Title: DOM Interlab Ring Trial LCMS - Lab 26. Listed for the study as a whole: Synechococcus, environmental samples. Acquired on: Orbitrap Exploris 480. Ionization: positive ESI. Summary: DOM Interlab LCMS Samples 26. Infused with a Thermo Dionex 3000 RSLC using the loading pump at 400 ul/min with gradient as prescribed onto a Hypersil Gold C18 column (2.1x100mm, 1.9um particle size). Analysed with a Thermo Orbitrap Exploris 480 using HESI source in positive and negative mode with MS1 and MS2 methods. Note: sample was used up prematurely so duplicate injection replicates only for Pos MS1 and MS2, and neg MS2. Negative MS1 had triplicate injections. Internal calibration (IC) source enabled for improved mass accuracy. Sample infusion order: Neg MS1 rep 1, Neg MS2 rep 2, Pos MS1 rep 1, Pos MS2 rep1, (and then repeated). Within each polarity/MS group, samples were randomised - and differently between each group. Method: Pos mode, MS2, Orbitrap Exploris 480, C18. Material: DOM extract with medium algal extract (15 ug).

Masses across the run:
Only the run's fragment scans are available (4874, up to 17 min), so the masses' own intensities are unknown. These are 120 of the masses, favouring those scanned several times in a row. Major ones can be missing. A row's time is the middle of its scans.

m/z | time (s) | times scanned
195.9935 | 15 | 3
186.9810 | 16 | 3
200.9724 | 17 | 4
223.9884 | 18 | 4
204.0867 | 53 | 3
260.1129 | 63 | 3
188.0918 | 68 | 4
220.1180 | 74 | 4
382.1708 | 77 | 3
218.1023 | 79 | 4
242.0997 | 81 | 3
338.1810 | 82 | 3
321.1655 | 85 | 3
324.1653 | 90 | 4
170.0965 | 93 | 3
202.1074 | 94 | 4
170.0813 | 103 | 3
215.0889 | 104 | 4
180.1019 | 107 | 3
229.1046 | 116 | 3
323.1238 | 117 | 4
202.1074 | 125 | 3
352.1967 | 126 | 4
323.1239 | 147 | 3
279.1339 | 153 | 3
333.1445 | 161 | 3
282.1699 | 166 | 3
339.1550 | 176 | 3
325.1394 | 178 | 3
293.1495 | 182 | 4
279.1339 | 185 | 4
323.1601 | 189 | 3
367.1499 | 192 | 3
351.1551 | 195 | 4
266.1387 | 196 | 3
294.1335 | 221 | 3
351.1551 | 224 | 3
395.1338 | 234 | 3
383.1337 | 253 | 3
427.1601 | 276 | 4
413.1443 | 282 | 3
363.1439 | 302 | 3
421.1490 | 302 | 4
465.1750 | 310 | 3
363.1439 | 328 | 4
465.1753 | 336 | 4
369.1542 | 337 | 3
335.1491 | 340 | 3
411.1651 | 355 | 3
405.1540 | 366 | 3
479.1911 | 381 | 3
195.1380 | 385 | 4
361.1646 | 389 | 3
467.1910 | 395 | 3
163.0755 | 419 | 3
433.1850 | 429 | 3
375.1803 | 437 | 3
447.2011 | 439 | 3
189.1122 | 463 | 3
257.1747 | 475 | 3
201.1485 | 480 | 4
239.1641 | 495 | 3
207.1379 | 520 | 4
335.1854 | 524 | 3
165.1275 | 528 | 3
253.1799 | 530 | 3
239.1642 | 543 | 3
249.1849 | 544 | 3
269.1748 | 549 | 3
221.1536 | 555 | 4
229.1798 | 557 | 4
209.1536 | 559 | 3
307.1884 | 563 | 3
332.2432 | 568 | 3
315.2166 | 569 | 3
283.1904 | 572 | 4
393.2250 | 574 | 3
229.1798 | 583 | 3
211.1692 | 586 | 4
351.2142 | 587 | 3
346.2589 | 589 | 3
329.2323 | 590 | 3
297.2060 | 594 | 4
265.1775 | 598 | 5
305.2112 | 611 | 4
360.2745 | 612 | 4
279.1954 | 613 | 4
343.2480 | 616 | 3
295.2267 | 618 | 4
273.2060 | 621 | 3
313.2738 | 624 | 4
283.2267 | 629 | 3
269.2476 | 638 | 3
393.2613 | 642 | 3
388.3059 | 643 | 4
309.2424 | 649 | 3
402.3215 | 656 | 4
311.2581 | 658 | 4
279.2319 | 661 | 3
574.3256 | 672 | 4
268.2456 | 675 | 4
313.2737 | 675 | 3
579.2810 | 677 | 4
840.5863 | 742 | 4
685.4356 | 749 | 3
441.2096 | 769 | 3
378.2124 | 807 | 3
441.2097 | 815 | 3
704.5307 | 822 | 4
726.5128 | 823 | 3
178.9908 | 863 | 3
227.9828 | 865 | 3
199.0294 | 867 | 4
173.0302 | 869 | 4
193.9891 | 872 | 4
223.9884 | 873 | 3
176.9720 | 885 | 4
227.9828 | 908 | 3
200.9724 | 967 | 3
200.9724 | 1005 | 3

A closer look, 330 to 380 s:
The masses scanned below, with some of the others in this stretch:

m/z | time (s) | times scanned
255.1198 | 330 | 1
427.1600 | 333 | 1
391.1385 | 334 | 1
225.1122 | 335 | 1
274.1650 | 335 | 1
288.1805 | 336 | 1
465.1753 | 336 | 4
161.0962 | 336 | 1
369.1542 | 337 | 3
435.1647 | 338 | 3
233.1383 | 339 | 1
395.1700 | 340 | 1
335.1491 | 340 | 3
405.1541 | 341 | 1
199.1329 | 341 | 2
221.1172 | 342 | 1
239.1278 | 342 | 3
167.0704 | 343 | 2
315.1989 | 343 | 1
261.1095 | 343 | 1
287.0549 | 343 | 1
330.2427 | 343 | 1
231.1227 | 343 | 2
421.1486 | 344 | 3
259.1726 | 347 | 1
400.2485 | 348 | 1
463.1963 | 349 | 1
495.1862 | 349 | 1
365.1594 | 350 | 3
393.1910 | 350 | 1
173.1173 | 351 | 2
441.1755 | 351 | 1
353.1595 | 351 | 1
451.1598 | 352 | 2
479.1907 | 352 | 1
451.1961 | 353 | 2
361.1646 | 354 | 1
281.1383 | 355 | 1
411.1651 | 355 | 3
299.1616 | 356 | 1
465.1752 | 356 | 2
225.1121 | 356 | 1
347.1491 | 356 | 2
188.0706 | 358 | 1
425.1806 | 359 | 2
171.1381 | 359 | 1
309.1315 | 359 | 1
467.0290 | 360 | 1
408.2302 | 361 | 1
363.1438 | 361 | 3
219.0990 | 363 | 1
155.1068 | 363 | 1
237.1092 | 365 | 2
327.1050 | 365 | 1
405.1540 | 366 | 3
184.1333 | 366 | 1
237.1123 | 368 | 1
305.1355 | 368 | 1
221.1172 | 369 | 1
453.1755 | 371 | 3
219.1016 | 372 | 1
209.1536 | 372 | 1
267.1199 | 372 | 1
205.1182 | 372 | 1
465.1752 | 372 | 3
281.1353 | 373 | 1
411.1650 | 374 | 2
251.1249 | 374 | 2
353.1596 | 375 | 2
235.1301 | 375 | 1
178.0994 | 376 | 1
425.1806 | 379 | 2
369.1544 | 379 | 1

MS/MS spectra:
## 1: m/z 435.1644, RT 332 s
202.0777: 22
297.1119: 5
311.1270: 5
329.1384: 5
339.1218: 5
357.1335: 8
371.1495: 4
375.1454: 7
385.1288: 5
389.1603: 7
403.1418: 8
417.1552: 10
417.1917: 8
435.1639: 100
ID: Composition C22H27O9+; not identified further.
Annotated peaks: 297.1119: C18H17O4+ (loss of C4H10O5) | 311.1270: C19H19O4+ (loss of C3H8O5) | 329.1384: C19H21O5+ (loss of C3H6O4) | 339.1218: C20H19O5+ | 357.1335: C20H21O6+ (loss of C2H6O3) | 371.1495: C21H23O6+ (loss of CH2O2 + H2O) | 385.1288: C21H21O7+ | 389.1603: C21H25O7+ (loss of CH2O2) | 417.1552: C22H25O8+ (loss of H2O) | 435.1639: C22H27O9+ precursor

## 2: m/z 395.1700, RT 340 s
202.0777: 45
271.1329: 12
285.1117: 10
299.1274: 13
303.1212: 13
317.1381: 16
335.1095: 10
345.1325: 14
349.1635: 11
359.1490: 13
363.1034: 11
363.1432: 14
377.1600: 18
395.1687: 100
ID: C20H27O8+; most likely C20H26O8 as [M+H]+. No structure assigned.
Annotated peaks: 271.1329: C17H19O3+ (loss of C3H8O5) | 285.1117: C17H17O4+ | 299.1274: C18H19O4+ | 317.1381: C18H21O5+ (loss of C2H6O3) | 345.1325: C19H21O6+ | 359.1490: C20H23O6+ (loss of 2 H2O) | 363.1432: C19H23O7+ (loss of CH4O) | 377.1600: C20H25O7+ (loss of H2O) | 395.1687: C20H27O8+ precursor

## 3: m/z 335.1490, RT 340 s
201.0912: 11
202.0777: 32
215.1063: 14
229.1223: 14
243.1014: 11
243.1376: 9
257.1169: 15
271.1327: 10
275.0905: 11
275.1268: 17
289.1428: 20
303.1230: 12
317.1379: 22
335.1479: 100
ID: Composition C18H23O6+; not identified further.
Annotated peaks: 201.0912: C13H13O2+ (loss of C5H10O4) | 215.1063: C14H15O2+ (loss of C4H8O4) | 229.1223: C15H17O2+ (loss of C3H6O4) | 243.1014: C15H15O3+ (loss of C3H8O3) | 243.1376: C16H19O2+ (loss of C2H4O4) | 257.1169: C16H17O3+ (loss of C2H6O3) | 271.1327: C17H19O3+ (loss of CH2O2 + H2O) | 275.0905: C15H15O5+ (loss of C3H8O) | 275.1268: C16H19O4+ (loss of C2H4O2) | 289.1428: C17H21O4+ (loss of CH2O2) | 303.1230: C17H19O5+ (loss of CH4O) | 317.1379: C18H21O5+ (loss of H2O) | 335.1479: C18H23O6+ precursor

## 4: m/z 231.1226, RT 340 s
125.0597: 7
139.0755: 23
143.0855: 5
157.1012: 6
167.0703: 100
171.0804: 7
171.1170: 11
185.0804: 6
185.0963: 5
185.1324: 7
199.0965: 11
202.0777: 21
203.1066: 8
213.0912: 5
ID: C11H19O5+; most likely C11H18O5 as [M+H]+. No structure assigned. This scan alone may not settle the call.
Structure candidates for C11H18O5 [M+H]+, most likely first: dimethyl 4-oxononanedioate, COC(=O)CCCCC(=O)CCC(=O)OC: 16% | other: 84%
Annotated peaks: 125.0597: C7H9O2+ (loss of C4H10O3) | 139.0755: C8H11O2+ (loss of C3H8O3) | 167.0703: C9H11O3+ | 185.0804: C9H13O4+ (loss of C2H6O) | 199.0965: C10H15O4+ (loss of CH4O)

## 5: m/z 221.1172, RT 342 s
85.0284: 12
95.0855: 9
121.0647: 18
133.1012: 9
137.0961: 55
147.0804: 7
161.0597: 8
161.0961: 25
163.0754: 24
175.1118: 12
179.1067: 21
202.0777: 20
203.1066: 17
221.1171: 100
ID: Composition C13H17O3+; not identified further.
Annotated peaks: 85.0284: C4H5O2+ (loss of C9H12O) | 95.0855: C7H11+ (loss of C6H6O3) | 121.0647: C8H9O+ (loss of C5H8O2) | 133.1012: C10H13+ (loss of C3H4O3) | 137.0961: C9H13O+ (loss of C4H4O2) | 147.0804: C10H11O+ (loss of C3H6O2) | 161.0597: C10H9O2+ (loss of C3H8O) | 161.0961: C11H13O+ (loss of C2H4O2) | 163.0754: C10H11O2+ (loss of C3H6O) | 175.1118: C12H15O+ (loss of CH2O2) | 179.1067: C11H15O2+ (loss of C2H2O) | 203.1066: C13H15O2+ (loss of H2O) | 221.1171: C13H17O3+ precursor

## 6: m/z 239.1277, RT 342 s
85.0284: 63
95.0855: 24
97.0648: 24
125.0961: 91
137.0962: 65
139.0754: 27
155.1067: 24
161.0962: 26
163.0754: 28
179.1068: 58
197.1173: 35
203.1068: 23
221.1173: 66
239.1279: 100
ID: C13H19O4+; most likely C13H18O4 as [M+H]+. No structure assigned.
Annotated peaks: 85.0284: C4H5O2+ (loss of C9H14O2) | 95.0855: C7H11+ (loss of C6H8O4) | 97.0648: C6H9O+ (loss of C7H10O3) | 125.0961: C8H13O+ (loss of C5H6O3) | 137.0962: C9H13O+ (loss of C4H6O3) | 139.0754: C8H11O2+ (loss of C5H8O2) | 155.1067: C9H15O2+ (loss of C4H4O2) | 161.0962: C11H13O+ (loss of C2H6O3) | 163.0754: C10H11O2+ (loss of C3H8O2) | 179.1068: C11H15O2+ (loss of C2H4O2) | 197.1173: C11H17O3+ (loss of C2H2O) | 203.1068: C13H15O2+ (loss of 2 H2O) | 221.1173: C13H17O3+ (loss of H2O) | 239.1279: C13H19O4+ precursor

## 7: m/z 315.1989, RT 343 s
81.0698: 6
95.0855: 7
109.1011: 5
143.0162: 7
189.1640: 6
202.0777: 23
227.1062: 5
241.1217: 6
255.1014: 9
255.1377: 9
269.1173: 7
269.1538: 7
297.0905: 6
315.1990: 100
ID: By mass alone: 109.1011 C8H13+, 95.0855 C7H11+, 81.0698 C6H9+.

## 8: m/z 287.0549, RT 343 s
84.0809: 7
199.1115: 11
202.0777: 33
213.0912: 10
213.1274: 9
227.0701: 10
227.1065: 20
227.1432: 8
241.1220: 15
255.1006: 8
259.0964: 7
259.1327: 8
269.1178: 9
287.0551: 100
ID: By mass alone: 84.0809 C5H10N+. Commonly read as 84.0809 (lysine or pipecolate immonium), though other structures fit.

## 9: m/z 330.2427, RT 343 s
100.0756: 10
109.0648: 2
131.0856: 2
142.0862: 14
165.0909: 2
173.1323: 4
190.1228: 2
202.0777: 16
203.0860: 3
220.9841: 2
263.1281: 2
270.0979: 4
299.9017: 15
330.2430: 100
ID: By mass alone: 173.1323 C13H17+, 165.0909 C10H13O2+, 142.0862 C7H12NO2+, 131.0856 C10H11+, 109.0648 C7H9O+, 100.0756 C5H10NO+.

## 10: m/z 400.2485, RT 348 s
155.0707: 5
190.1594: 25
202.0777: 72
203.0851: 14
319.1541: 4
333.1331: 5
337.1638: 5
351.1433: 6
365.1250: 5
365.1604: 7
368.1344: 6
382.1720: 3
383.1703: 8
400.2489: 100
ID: Candidate ion formulas, none certain: C24H34NO4+ 0.61. If right, neutral C24H33NO4, [M+H]+. Under C24H34NO4+: peaks explained: 190.1594 C13H20N+, 155.0707 C8H11O3+.

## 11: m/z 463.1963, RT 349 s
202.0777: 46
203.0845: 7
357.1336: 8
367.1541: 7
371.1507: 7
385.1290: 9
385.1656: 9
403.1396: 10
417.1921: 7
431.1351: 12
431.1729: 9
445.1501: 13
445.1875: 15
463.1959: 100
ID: C24H31O9+; most likely C24H30O9 as [M+H]+. No structure assigned.
Annotated peaks: 357.1336: C20H21O6+ (loss of C4H10O3) | 367.1541: C22H23O5+ | 385.1290: C21H21O7+ | 385.1656: C22H25O6+ (loss of C2H6O3) | 403.1396: C21H23O8+ (loss of C3H8O) | 463.1959: C24H31O9+ precursor

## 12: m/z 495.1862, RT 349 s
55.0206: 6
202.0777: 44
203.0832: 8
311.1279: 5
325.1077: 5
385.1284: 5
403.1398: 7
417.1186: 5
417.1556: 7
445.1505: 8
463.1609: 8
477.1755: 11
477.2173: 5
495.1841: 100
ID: Tentative composition C24H31O11+.
Annotated peaks: 311.1279: C19H19O4+ (loss of C5H12O7) | 385.1284: C21H21O7+ | 403.1398: C21H23O8+ (loss of C3H8O3) | 417.1186: C21H21O9+ | 445.1505: C23H25O9+ | 463.1609: C23H27O10+ (loss of CH4O) | 477.1755: C24H29O10+ (loss of H2O) | 495.1841: C24H31O11+ precursor

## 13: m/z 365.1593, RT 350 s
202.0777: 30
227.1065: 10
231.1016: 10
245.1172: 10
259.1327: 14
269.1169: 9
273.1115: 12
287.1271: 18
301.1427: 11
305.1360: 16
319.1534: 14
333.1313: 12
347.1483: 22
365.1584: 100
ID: Composition C19H25O7+; not identified further.
Annotated peaks: 227.1065: C15H15O2+ (loss of C4H10O5) | 231.1016: C14H15O3+ (loss of C5H10O4) | 245.1172: C15H17O3+ (loss of C4H8O4) | 259.1327: C16H19O3+ (loss of C3H6O4) | 269.1169: C17H17O3+ | 273.1115: C16H17O4+ (loss of C3H8O3) | 287.1271: C17H19O4+ (loss of C2H6O3) | 301.1427: C18H21O4+ (loss of CH2O2 + H2O) | 319.1534: C18H23O5+ (loss of CH2O2) | 347.1483: C19H23O6+ (loss of H2O) | 365.1584: C19H25O7+ precursor

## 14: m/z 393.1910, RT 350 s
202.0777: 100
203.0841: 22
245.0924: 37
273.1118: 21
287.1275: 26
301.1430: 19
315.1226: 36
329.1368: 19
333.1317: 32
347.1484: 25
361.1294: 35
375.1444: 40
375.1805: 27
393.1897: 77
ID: Tentative composition C21H29O7+. The call may need more than this one scan.
Annotated peaks: 273.1118: C16H17O4+ (loss of C5H12O3) | 287.1275: C17H19O4+ (loss of C4H10O3) | 301.1430: C18H21O4+ (loss of C3H8O3) | 315.1226: C18H19O5+ | 347.1484: C19H23O6+ (loss of C2H6O) | 375.1805: C21H27O6+ (loss of H2O) | 393.1897: C21H29O7+ precursor

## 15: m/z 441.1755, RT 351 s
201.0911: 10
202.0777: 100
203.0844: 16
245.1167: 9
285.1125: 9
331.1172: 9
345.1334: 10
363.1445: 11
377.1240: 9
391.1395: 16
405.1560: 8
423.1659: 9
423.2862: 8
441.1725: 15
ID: Composition C21H29O10+; not identified further.
Annotated peaks: 201.0911: C13H13O2+ | 245.1167: C15H17O3+ (loss of C6H12O7) | 331.1172: C18H19O6+ | 345.1334: C19H21O6+ | 363.1445: C19H23O7+ (loss of C2H6O3) | 377.1240: C19H21O8+ | 391.1395: C20H23O8+ | 423.1659: C21H27O9+ (loss of H2O) | 441.1725: C21H29O10+ precursor

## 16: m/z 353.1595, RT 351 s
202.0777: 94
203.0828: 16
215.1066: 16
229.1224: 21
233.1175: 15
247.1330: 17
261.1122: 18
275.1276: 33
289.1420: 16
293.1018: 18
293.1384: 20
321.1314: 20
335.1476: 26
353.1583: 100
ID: C18H25O7+; most likely C18H24O7 as [M+H]+. No structure assigned.
Annotated peaks: 215.1066: C14H15O2+ (loss of C4H10O5) | 229.1224: C15H17O2+ (loss of C3H8O5) | 233.1175: C14H17O3+ (loss of C4H8O4) | 247.1330: C15H19O3+ (loss of C3H6O4) | 261.1122: C15H17O4+ (loss of C3H8O3) | 275.1276: C16H19O4+ (loss of C2H6O3) | 293.1018: C15H17O6+ (loss of C3H8O) | 293.1384: C16H21O5+ (loss of C2H4O2) | 353.1583: C18H25O7+ precursor

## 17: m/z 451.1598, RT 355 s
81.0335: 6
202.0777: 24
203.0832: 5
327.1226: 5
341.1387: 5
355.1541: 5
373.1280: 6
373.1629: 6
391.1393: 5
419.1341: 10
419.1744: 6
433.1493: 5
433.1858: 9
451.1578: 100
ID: Composition C22H27O10+; not identified further.
Annotated peaks: 81.0335: C5H5O+ | 327.1226: C19H19O5+ (loss of C3H8O5) | 341.1387: C20H21O5+ (loss of C2H6O5) | 355.1541: C21H23O5+ (loss of CH4O5) | 373.1280: C20H21O7+ (loss of C2H6O3) | 391.1393: C20H23O8+ (loss of C2H4O2) | 419.1341: C21H23O9+ (loss of CH4O) | 433.1493: C22H25O9+ (loss of H2O) | 451.1578: C22H27O10+ precursor

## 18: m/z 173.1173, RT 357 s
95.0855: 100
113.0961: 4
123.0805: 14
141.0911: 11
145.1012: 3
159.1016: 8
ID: C9H17O3+; most likely C9H16O3 as [M+H]+. No structure assigned.
Annotated peaks: 95.0855: C7H11+ (loss of C2H6O3) | 113.0961: C7H13O+ (loss of C2H4O2) | 123.0805: C8H11O+ | 141.0911: C8H13O2+ (loss of CH4O) | 159.1016: C8H15O3+ (loss of CH2)

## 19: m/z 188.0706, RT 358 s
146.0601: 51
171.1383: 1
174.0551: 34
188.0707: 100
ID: Composition C11H10NO2+; not identified further.
Annotated peaks: 146.0601: C9H8NO+ (loss of C2H2O) | 174.0551: C10H8NO2+ (loss of CH2) | 188.0707: C11H10NO2+ precursor

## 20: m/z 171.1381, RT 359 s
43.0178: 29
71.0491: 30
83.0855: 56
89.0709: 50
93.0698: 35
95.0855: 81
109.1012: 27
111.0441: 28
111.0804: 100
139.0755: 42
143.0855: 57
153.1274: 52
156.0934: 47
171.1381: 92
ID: C10H19O2+; most likely C10H18O2 as [M+H]+. No structure assigned.
Structure candidates for C10H18O2 [M+H]+, most likely first: 1-Octen-3-yl acetate, C=CC(CCCCC)OC(C)=O: 6% | 1,5-dimethyl-4-hexenyl acetate, CC(=O)OC(C)CCC=C(C)C: 4% | other: 90%
Annotated peaks: 43.0178: C2H3O+ (loss of C8H16O) | 71.0491: C4H7O+ (loss of C6H12O) | 83.0855: C6H11+ (loss of C4H8O2) | 93.0698: C7H9+ | 95.0855: C7H11+ (loss of C3H8O2) | 109.1012: C8H13+ (loss of C2H6O2) | 111.0804: C7H11O+ (loss of C3H8O) | 153.1274: C10H17O+ (loss of H2O) | 171.1381: C10H19O2+ precursor

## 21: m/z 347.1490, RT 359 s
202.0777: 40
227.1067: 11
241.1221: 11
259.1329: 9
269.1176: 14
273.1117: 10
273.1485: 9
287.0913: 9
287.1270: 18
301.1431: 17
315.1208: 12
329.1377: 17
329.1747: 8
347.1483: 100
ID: Composition C19H23O6+; not identified further.
Annotated peaks: 227.1067: C15H15O2+ (loss of C4H8O4) | 241.1221: C16H17O2+ (loss of C3H6O4) | 259.1329: C16H19O3+ (loss of C3H4O3) | 269.1176: C17H17O3+ (loss of C2H6O3) | 273.1117: C16H17O4+ (loss of C3H6O2) | 273.1485: C17H21O3+ (loss of C2H2O3) | 287.0913: C16H15O5+ (loss of C3H8O) | 287.1270: C17H19O4+ (loss of C2H4O2) | 301.1431: C18H21O4+ (loss of CH2O2) | 329.1377: C19H21O5+ (loss of H2O) | 347.1483: C19H23O6+ precursor

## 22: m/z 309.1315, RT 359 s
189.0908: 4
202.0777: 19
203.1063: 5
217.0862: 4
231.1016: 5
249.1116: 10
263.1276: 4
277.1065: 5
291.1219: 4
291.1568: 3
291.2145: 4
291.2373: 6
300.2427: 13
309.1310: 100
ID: Tentative composition C14H22NaO6+. This ion alone may not settle the call.

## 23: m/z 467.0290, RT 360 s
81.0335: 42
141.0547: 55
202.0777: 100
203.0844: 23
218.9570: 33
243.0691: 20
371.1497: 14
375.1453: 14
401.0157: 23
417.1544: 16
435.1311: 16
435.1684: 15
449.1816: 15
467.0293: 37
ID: By mass alone: 141.0547 C7H9O3+, 81.0335 C5H5O+.

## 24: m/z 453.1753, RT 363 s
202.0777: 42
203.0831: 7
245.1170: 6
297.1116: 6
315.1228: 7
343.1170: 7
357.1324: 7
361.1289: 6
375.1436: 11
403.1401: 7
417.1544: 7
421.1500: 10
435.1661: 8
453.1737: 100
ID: C22H29O10+; most likely C22H28O10 as [M+H]+. No structure assigned.
Annotated peaks: 245.1170: C15H17O3+ | 315.1228: C18H19O5+ (loss of C4H10O5) | 343.1170: C19H19O6+ | 357.1324: C20H21O6+ | 361.1289: C19H21O7+ (loss of C3H8O3) | 375.1436: C20H23O7+ (loss of C2H6O3) | 417.1544: C22H25O8+ (loss of 2 H2O) | 421.1500: C21H25O9+ (loss of CH4O) | 435.1661: C22H27O9+ (loss of H2O) | 453.1737: C22H29O10+ precursor

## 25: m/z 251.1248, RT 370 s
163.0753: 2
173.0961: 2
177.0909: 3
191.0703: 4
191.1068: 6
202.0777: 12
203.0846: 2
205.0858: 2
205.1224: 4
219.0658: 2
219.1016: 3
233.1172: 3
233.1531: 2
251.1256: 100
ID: Unknown.

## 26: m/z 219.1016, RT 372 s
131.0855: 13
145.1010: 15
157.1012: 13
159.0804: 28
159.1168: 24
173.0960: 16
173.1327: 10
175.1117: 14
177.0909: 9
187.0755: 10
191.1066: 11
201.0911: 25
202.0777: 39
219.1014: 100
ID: Composition C13H15O3+; not identified further.
Annotated peaks: 131.0855: C10H11+ (loss of C3H4O3) | 145.1010: C11H13+ (loss of C2H2O3) | 157.1012: C12H13+ (loss of CH2O3) | 159.0804: C11H11O+ (loss of C2H4O2) | 173.0960: C12H13O+ (loss of CH2O2) | 175.1117: C12H15O+ (loss of CO2) | 177.0909: C11H13O2+ (loss of C2H2O) | 187.0755: C12H11O2+ (loss of CH4O) | 191.1066: C12H15O2+ (loss of CO) | 201.0911: C13H13O2+ (loss of H2O) | 219.1014: C13H15O3+ precursor

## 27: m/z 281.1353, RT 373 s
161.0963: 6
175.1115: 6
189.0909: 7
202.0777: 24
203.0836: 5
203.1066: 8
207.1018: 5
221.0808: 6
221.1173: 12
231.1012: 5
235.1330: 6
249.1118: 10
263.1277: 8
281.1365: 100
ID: Tentative composition C13H22NaO5+. This ion alone may not settle the call.
Annotated peaks: 161.0963: C11H13O+ | 175.1115: C12H15O+ | 189.0909: C12H13O2+ | 203.1066: C13H15O2+ | 207.1018: C12H15O3+ | 221.1173: C13H17O3+ | 281.1365: C13H22NaO5+ precursor

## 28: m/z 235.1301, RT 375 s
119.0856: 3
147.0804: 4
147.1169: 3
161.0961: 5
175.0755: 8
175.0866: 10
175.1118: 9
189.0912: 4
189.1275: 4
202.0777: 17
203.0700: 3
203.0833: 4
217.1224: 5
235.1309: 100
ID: Composition C12H20NaO3+; not identified further. This ion alone may not settle the call.

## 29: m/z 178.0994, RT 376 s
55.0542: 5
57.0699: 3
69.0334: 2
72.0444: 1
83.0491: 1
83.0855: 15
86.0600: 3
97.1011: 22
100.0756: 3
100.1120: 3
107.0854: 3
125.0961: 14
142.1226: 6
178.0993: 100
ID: Tentatively 8-chlorooctanamide, NC(=O)CCCCCCCCl (C8H16ClNO, [M+H]+). Class: Fatty Acyls.
Structure candidates for C8H16ClNO [M+H]+, most likely first: 8-chlorooctanamide, NC(=O)CCCCCCCCl: 63% | other: 37%
Annotated peaks: 55.0542: C4H7+ (loss of C4H10ClNO) | 57.0699: C4H9+ (loss of C4H8ClNO) | 69.0334: C4H5O+ | 72.0444: C3H6NO+ (loss of C5H11Cl) | 83.0491: C5H7O+ | 83.0855: C6H11+ (loss of C2H6ClNO) | 86.0600: C4H8NO+ (loss of C4H9Cl) | 97.1011: C7H13+ (loss of CH4ClNO) | 100.0756: C5H10NO+ (loss of C3H7Cl) | 100.1120: C6H14N+ (loss of C2H3ClO) | 142.1226: C8H16NO+ (loss of HCl) | 178.0993: C8H17ClNO+ precursor

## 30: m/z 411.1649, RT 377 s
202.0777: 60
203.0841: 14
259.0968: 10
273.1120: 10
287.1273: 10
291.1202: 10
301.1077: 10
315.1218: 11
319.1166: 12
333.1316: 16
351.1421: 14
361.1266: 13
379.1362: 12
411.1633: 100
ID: C20H27O9+; most likely C20H26O9 as [M+H]+. No structure assigned.
Annotated peaks: 259.0968: C15H15O4+ (loss of C5H12O5) | 273.1120: C16H17O4+ (loss of C4H10O5) | 287.1273: C17H19O4+ (loss of C3H8O5) | 301.1077: C17H17O5+ | 315.1218: C18H19O5+ | 411.1633: C20H27O9+ precursor

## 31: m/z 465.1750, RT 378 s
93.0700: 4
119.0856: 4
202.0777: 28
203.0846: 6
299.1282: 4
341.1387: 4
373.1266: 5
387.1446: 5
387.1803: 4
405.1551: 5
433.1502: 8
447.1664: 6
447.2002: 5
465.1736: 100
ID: Tentative composition C23H29O10+. This scan alone may not settle the call.
Annotated peaks: 93.0700: C7H9+ | 119.0856: C9H11+ | 299.1282: C18H19O4+ (loss of C5H10O6) | 341.1387: C20H21O5+ (loss of C3H8O5) | 387.1446: C21H23O7+ (loss of C2H6O3) | 387.1803: C22H27O6+ (loss of CH2O4) | 405.1551: C21H25O8+ (loss of C2H4O2) | 433.1502: C22H25O9+ (loss of CH4O) | 465.1736: C23H29O10+ precursor

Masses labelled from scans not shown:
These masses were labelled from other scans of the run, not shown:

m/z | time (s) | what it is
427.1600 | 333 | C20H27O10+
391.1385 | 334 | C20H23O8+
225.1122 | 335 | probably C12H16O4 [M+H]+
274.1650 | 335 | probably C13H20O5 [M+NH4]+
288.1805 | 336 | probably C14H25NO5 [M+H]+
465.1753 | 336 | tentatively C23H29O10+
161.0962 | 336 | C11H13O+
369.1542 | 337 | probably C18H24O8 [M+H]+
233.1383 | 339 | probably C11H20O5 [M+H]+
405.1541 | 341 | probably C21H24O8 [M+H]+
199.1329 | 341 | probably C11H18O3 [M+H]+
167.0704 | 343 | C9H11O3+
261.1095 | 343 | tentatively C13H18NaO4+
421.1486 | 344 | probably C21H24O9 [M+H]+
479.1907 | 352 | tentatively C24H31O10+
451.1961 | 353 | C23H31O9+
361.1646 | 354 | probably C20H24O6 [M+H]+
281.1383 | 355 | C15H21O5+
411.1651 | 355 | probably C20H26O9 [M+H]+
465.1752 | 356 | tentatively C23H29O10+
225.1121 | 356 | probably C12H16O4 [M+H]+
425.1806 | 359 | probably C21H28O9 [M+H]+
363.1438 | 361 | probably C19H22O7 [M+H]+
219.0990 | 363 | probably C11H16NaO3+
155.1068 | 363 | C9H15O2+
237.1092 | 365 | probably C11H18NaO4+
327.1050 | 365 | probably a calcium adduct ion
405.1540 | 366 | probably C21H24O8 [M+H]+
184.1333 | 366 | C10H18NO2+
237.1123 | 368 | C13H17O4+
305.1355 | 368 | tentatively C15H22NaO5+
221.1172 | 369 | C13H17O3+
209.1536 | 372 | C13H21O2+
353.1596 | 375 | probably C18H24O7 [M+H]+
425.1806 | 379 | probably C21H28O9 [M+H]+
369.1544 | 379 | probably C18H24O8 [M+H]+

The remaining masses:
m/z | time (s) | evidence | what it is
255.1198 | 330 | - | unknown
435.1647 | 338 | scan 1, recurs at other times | C22H27O9+ (perhaps background, or a peak's tail)
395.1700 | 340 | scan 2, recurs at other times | probably C20H26O8 [M+H]+ (perhaps background, or a peak's tail)
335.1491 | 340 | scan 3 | C18H23O6+
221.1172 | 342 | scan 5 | C13H17O3+
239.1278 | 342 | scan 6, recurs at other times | probably C13H18O4 [M+H]+ (perhaps background, or a peak's tail)
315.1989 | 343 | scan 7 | unknown
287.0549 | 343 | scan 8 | unknown
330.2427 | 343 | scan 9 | unknown
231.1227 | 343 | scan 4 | probably C11H18O5 [M+H]+
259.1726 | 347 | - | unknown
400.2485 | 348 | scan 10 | unknown
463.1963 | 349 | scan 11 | probably C24H30O9 [M+H]+
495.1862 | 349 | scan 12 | tentatively C24H31O11+
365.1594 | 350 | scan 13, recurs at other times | C19H25O7+ (perhaps background, or a peak's tail)
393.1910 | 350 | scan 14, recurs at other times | tentatively C21H29O7+ (perhaps background, or a peak's tail)
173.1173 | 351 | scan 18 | probably C9H16O3 [M+H]+
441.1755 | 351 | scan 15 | C21H29O10+
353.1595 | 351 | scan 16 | probably C18H24O7 [M+H]+
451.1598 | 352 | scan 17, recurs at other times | C22H27O10+ (perhaps background, or a peak's tail)
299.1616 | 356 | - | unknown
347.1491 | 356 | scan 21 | C19H23O6+
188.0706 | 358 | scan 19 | C11H10NO2+
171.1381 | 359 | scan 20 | probably C10H18O2 [M+H]+
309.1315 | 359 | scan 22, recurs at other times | tentatively C14H22NaO6+ (perhaps background, or a peak's tail)
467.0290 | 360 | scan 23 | unknown
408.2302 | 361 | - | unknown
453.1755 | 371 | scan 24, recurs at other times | probably C22H28O10 [M+H]+ (perhaps background, or a peak's tail)
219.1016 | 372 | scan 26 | C13H15O3+
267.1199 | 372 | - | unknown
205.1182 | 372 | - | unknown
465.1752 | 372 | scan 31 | tentatively C23H29O10+
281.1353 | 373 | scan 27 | tentatively C13H22NaO5+
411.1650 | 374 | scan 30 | probably C20H26O9 [M+H]+
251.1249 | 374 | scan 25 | unknown
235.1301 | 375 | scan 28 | probably C12H20NaO3+
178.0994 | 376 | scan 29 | tentatively 8-chlorooctanamide, C8H16ClNO [M+H]+